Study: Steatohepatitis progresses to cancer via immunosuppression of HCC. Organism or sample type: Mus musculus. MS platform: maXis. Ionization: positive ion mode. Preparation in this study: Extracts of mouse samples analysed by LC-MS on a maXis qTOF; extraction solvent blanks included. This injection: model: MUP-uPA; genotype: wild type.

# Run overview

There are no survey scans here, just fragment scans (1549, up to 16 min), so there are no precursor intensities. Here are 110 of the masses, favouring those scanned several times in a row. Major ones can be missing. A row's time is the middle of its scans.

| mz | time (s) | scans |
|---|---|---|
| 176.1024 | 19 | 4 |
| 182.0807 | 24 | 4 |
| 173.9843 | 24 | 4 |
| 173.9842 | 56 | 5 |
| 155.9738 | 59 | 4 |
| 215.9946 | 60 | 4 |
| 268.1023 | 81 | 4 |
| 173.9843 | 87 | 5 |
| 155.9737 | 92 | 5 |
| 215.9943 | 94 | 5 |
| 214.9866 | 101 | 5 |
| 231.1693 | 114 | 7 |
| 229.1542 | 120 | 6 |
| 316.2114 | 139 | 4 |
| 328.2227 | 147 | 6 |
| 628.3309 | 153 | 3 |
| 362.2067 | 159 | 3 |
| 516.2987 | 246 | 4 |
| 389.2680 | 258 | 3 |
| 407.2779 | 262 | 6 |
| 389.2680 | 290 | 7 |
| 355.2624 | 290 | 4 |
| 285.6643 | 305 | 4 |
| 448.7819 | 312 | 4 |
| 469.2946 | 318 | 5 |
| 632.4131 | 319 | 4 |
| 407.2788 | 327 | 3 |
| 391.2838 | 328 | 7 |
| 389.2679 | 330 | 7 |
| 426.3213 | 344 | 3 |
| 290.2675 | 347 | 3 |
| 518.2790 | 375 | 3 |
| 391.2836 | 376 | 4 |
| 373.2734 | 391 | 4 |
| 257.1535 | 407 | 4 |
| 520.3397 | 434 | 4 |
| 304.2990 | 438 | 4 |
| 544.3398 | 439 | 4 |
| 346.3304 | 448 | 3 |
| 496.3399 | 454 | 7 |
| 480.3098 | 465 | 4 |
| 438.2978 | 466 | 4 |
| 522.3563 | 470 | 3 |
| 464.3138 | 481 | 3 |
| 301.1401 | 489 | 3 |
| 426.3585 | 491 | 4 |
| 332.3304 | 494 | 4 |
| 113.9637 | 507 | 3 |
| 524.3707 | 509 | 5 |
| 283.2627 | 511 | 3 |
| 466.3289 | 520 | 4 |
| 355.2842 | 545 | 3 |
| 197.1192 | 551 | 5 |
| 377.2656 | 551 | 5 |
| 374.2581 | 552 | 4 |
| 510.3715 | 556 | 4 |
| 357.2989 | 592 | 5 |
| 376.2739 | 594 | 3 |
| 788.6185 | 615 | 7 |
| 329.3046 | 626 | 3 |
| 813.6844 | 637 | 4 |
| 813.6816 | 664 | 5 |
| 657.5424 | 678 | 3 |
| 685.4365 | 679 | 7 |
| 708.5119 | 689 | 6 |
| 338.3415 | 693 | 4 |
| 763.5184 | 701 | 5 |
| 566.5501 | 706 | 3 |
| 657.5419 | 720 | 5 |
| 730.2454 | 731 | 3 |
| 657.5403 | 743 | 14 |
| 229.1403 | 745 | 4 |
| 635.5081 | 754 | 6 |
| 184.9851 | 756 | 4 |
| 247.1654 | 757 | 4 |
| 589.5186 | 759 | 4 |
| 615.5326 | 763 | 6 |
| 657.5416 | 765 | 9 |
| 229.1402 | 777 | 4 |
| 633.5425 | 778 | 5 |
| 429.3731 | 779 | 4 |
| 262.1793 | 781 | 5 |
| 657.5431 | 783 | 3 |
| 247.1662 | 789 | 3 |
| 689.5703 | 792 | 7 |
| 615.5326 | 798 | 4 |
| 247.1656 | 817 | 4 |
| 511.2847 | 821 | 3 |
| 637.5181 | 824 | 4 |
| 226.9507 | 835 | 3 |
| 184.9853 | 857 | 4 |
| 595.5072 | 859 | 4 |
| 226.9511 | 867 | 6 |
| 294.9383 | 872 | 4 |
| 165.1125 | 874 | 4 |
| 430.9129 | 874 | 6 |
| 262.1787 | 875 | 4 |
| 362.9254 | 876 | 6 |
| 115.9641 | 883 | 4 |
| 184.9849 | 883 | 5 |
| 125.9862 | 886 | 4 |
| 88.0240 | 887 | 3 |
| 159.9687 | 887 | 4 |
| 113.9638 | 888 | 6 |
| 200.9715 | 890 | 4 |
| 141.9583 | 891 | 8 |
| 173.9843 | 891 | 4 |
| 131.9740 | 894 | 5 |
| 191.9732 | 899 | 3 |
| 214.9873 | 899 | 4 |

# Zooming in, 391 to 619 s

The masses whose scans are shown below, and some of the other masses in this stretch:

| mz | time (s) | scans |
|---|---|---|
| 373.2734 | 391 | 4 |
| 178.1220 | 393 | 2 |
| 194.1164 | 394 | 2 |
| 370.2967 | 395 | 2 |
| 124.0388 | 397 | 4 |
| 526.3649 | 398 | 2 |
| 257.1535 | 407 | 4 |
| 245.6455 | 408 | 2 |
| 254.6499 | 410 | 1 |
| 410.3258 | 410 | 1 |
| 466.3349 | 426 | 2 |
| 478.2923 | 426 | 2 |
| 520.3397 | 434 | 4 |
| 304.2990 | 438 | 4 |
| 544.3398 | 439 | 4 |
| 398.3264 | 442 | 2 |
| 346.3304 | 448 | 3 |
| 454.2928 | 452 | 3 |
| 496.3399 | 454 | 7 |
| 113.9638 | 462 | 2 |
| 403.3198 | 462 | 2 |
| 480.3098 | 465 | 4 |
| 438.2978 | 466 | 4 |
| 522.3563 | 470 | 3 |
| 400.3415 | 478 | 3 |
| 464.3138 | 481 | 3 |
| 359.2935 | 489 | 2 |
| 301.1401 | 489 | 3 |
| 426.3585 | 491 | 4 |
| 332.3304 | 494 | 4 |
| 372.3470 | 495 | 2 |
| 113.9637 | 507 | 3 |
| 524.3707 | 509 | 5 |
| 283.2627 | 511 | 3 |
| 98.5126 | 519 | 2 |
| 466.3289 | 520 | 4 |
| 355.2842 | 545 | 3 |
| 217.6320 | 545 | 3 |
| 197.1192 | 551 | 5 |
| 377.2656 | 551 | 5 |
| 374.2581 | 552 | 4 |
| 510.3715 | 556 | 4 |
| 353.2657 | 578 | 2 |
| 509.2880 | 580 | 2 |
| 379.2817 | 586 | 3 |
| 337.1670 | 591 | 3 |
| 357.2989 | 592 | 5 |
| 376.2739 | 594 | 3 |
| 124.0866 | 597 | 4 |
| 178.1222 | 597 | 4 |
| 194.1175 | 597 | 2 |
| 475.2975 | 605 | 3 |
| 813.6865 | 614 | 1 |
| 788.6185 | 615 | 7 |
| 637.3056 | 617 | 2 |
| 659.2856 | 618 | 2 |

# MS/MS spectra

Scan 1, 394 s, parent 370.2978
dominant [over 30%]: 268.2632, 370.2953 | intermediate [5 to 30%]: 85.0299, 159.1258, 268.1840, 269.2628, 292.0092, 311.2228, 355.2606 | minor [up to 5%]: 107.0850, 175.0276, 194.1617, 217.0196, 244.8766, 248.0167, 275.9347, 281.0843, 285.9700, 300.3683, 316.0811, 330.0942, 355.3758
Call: Ion formula probably C21H40NO4+. This scan alone may not settle the call.
Peak assignments: 85.0299 C4H5O2+ | 268.2632 C17H34NO+ | 311.2228 C18H31O4+ | 370.2953 C21H40NO4+ precursor

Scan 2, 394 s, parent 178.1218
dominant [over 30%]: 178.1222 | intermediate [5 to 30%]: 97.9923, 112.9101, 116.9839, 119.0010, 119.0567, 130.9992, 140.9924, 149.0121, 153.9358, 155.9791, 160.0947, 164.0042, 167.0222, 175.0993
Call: Ion formula probably C11H16NO+. This scan alone may not settle the call.

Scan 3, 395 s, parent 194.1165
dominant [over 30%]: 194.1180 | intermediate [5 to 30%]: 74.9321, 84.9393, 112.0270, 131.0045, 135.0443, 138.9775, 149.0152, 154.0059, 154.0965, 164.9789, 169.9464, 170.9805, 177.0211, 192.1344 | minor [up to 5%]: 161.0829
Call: Ion formula probably C11H16NO2+. This scan alone may not settle the call.

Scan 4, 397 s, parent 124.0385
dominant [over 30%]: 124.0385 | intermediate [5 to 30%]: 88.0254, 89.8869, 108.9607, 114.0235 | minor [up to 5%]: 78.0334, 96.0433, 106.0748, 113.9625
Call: Ion formula probably C6H6NO2+.

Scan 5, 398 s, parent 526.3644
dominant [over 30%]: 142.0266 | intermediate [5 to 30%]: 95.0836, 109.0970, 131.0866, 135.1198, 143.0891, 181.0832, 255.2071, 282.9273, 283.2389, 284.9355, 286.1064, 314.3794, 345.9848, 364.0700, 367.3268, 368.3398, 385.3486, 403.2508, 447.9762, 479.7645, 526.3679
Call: Ion formula probably C29H53NO5P+. This scan alone may not settle the call.
Chance of each structure for C29H49O5P [M+NH4]+: 0.13 COP(=O)(O)C(=O)OC1CCC2(C)C(=CCC3C2CCC2(C)C(C(C)CCCC(C)C)CCC32)C1 | 0.87 something else
Peak assignments: 131.0866 C10H11+ | 142.0266 C2H9NO4P+ | 283.2389 C21H31+ | 385.3486 C27H45O+ | 526.3679 C29H53NO5P+ precursor

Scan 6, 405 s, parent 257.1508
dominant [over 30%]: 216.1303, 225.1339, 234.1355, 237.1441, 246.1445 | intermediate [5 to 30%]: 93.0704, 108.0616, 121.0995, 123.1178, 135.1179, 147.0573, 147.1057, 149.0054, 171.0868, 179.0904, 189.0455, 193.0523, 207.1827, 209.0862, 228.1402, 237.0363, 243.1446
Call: Losses from the precursor: HF to 237.1441. Small ions: 135.1179 C10H15+, 123.1178 C9H15+, 93.0704 C7H9+.

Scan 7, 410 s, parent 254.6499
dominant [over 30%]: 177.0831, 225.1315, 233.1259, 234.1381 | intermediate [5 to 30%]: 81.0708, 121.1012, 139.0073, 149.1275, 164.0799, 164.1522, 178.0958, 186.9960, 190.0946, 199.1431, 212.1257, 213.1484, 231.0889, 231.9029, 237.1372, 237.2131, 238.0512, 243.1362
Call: No annotation.

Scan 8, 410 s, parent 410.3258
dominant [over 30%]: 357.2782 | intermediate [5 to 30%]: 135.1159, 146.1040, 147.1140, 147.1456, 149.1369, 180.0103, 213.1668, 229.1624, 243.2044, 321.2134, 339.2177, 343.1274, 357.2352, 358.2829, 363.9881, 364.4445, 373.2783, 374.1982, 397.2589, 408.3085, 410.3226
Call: Composition C24H44NO4+; not identified further. Class: Steroids and steroid derivatives.
Chance of each structure for C24H40O4 [M+NH4]+: 0.07 Hyodeoxycholic acid, CC(CCC(=O)O)C1CCC2C3CC(O)C4CC(O)CCC4(C)C3CCC12C | 0.06 ChenoDeoxyCholic acid, CC(CCC(=O)O)C1CCC2C3C(O)CC4CC(O)CCC4(C)C3CCC12C | 0.03 Deoxycholic acid, CC(CCC(=O)O)C1CCC2C3CCC4CC(O)CCC4(C)C3CC(O)C12C | 0.84 something else
Peak assignments: 135.1159 C10H15+ | 357.2782 C24H37O2+ | 410.3226 C24H44NO4+ precursor

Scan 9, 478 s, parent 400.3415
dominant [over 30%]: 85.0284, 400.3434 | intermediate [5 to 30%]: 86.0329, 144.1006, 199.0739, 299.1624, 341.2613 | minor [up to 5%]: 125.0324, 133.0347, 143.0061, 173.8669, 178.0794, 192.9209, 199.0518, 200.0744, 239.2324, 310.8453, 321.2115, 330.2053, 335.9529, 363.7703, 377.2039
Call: Composition C23H46NO4+; not identified further. Class: Fatty Acyls.
Peak assignments: 85.0284 C4H5O2+ | 144.1006 C7H14NO2+ | 400.3434 C23H46NO4+ precursor

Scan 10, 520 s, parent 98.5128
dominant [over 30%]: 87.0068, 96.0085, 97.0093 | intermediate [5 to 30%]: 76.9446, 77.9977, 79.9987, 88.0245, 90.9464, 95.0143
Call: Unassigned.

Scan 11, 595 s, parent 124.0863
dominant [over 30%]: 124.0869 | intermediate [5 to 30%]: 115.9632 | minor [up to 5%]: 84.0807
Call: Composition C6H10N3+; not identified further. This scan alone may not settle the call.

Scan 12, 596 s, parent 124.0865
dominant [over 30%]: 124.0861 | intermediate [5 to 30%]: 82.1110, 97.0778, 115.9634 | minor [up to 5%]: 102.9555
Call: Composition C6H10N3+; not identified further. This scan alone may not settle the call.

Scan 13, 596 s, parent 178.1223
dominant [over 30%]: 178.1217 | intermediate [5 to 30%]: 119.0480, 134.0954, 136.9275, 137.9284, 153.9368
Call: Ion formula probably C11H16NO+.

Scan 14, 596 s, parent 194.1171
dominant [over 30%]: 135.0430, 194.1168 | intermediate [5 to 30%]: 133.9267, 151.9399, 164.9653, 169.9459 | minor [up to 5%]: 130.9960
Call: Ion formula probably C11H16NO2+.
Peak assignments: 135.0430 C8H7O2+ | 194.1168 C11H16NO2+ precursor

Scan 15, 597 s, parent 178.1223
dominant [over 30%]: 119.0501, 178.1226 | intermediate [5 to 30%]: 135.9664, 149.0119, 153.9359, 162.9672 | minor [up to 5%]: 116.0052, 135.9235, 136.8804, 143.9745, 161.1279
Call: Ion formula probably C11H16NO+.

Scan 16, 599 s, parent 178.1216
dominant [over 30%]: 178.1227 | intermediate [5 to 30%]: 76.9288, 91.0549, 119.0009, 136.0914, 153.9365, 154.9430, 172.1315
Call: Composition C11H16NO+; not identified further. This scan alone may not settle the call.

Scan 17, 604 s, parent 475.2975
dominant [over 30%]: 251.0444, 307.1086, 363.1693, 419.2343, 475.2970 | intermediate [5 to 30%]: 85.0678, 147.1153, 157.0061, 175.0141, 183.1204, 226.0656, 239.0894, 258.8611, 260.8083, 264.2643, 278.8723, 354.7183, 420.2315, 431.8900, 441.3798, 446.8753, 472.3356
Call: Likely formula C28H43O4P ([M+H]+, ion C28H44O4P+). Class: Organic phosphoric acids and derivatives.
Chance of each structure for C28H43O4P [M+H]+: 0.31 bis(2,4-ditert-butylphenyl) hydrogen phosphate, CC(C)(C)c1ccc(OP(=O)(O)Oc2ccc(C(C)(C)C)cc2C(C)(C)C)c(C(C)(C)C)c1 | 0.14 CC(C)(C)CC(C)(C)c1ccc(OP(=O)(O)Oc2ccc(C(C)(C)CC(C)(C)C)cc2)cc1 | 0.03 CC(C)(C)CC(C)(C)c1ccccc1OP(=O)(O)Oc1ccccc1C(C)(C)CC(C)(C)C | 0.52 something else
Peak assignments: 147.1153 C11H15+ | 157.0061 C6H6O3P+ | 175.0141 C6H8O4P+ | 251.0444 C12H12O4P+ | 307.1086 C16H20O4P+ | 363.1693 C20H28O4P+ | 419.2343 C24H36O4P+ | 475.2970 C28H44O4P+ precursor

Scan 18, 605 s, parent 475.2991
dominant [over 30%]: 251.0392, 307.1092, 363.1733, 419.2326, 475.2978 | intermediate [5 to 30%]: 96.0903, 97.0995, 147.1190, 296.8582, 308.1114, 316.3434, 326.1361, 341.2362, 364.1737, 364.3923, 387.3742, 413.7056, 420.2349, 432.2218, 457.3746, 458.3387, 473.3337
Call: Tentatively bis(2,4-ditert-butylphenyl) hydrogen phosphate, CC(C)(C)c1ccc(OP(=O)(O)Oc2ccc(C(C)(C)C)cc2C(C)(C)C)c(C(C)(C)C)c1 (C28H43O4P, [M+H]+). Class: Organic phosphoric acids and derivatives. This scan alone may not settle the call.
Chance of each structure for C28H43O4P [M+H]+: 0.53 bis(2,4-ditert-butylphenyl) hydrogen phosphate, CC(C)(C)c1ccc(OP(=O)(O)Oc2ccc(C(C)(C)C)cc2C(C)(C)C)c(C(C)(C)C)c1 | 0.47 something else
Peak assignments: 97.0995 C7H13+ | 307.1092 C16H20O4P+ | 363.1733 C20H28O4P+ | 419.2326 C24H36O4P+ | 475.2978 C28H44O4P+ precursor

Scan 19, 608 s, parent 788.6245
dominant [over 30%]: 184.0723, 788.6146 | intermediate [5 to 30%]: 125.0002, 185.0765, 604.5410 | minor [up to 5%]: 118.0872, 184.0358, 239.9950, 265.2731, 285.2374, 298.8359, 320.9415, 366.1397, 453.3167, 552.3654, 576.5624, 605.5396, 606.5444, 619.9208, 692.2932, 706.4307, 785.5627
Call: Likely formula C44H86NO8P ([M+H]+, ion C44H87NO8P+). This scan alone may not settle the call.
Peak assignments: 125.0002 C2H6O4P+ | 184.0723 C5H15NO4P+ | 788.6146 C44H87NO8P+ precursor

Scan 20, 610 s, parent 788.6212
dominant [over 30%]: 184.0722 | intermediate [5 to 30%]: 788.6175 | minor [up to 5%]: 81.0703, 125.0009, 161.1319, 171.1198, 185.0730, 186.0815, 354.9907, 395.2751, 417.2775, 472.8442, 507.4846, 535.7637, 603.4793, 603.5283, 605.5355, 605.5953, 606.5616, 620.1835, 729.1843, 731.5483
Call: Likely the lipid PC 36:1 (C44H86NO8P, [M+H]+).
Peak assignments: 125.0009 C2H6O4P+ | 184.0722 C5H15NO4P+ | 788.6175 C44H87NO8P+ precursor

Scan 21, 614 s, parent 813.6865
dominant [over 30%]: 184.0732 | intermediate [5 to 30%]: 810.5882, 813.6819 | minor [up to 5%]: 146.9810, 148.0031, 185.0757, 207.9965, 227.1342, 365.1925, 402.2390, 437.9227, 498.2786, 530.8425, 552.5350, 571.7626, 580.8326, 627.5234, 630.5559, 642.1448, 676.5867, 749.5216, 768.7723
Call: Likely the lipid SM 42:2;O2 (C47H93N2O6P, [M+H]+).
Peak assignments: 184.0732 C5H15NO4P+ | 552.5350 C35H70NO3+ | 813.6819 C47H94N2O6P+ precursor

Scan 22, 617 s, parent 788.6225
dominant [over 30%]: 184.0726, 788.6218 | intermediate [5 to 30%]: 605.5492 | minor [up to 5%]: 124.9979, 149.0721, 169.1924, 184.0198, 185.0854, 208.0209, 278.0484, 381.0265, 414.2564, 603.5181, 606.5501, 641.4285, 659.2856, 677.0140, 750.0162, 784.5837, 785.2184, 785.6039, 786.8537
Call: Likely the lipid PC 36:1 (C44H86NO8P, [M+H]+). This scan alone may not settle the call.
Peak assignments: 184.0726 C5H15NO4P+ | 605.5492 C39H73O4+ | 788.6218 C44H87NO8P+ precursor

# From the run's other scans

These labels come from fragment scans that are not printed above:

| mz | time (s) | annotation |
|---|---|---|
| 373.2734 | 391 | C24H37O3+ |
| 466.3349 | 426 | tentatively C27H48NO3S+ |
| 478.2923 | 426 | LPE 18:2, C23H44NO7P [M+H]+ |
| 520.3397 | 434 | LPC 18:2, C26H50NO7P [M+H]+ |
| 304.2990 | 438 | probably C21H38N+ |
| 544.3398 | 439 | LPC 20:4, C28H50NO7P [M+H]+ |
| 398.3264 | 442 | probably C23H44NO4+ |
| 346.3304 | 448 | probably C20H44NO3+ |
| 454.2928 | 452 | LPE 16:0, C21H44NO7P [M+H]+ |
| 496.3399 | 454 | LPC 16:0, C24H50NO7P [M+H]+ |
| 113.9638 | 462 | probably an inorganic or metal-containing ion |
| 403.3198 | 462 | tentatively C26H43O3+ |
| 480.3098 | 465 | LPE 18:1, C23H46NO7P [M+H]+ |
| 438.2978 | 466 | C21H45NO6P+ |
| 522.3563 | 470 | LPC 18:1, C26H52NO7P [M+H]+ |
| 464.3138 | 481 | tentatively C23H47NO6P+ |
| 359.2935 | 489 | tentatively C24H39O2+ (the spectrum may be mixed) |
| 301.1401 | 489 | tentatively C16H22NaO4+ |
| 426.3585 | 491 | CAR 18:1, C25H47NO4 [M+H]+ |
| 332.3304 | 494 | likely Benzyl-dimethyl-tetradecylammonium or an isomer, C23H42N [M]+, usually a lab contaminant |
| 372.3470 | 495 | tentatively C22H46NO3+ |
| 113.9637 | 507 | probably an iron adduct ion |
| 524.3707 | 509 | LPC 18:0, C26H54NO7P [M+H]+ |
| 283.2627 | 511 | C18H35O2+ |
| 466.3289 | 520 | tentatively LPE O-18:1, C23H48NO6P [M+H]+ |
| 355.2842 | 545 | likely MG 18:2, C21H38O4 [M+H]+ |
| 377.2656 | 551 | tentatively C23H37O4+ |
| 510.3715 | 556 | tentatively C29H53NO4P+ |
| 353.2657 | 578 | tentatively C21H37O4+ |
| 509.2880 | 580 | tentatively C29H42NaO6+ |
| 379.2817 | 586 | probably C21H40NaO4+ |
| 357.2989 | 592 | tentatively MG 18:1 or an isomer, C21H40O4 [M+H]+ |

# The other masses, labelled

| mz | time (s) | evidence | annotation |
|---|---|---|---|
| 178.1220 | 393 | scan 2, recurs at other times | tentatively C11H16NO+ (perhaps background, or a peak's tail) |
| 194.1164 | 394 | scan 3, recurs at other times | tentatively C11H16NO2+ (perhaps background, or a peak's tail) |
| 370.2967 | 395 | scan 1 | tentatively C21H40NO4+ |
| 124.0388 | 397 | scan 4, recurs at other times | tentatively C6H6NO2+ (perhaps background, or a peak's tail) |
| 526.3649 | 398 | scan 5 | tentatively C29H53NO5P+ |
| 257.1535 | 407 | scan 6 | not assigned |
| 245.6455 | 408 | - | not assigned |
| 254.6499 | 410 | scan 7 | not assigned |
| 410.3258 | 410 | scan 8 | C24H44NO4+ |
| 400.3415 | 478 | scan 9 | C23H46NO4+ |
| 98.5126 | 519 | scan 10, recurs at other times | not assigned (perhaps background, or a peak's tail) |
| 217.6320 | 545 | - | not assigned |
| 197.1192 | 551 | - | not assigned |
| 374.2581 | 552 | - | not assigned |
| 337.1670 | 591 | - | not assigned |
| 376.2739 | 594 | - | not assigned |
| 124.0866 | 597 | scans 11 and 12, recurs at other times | probably C6H10N3+ (perhaps background, or a peak's tail) |
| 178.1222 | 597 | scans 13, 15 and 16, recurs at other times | tentatively C11H16NO+ (perhaps background, or a peak's tail) |
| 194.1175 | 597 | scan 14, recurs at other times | tentatively C11H16NO2+ (perhaps background, or a peak's tail) |
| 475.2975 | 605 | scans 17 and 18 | tentatively bis(2,4-ditert-butylphenyl) hydrogen phosphate, C28H43O4P [M+H]+, usually a lab contaminant |
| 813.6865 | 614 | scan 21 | likely SM 42:2;O2, C47H93N2O6P [M+H]+ |
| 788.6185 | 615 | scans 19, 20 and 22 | likely PC 36:1, C44H86NO8P [M+H]+ |
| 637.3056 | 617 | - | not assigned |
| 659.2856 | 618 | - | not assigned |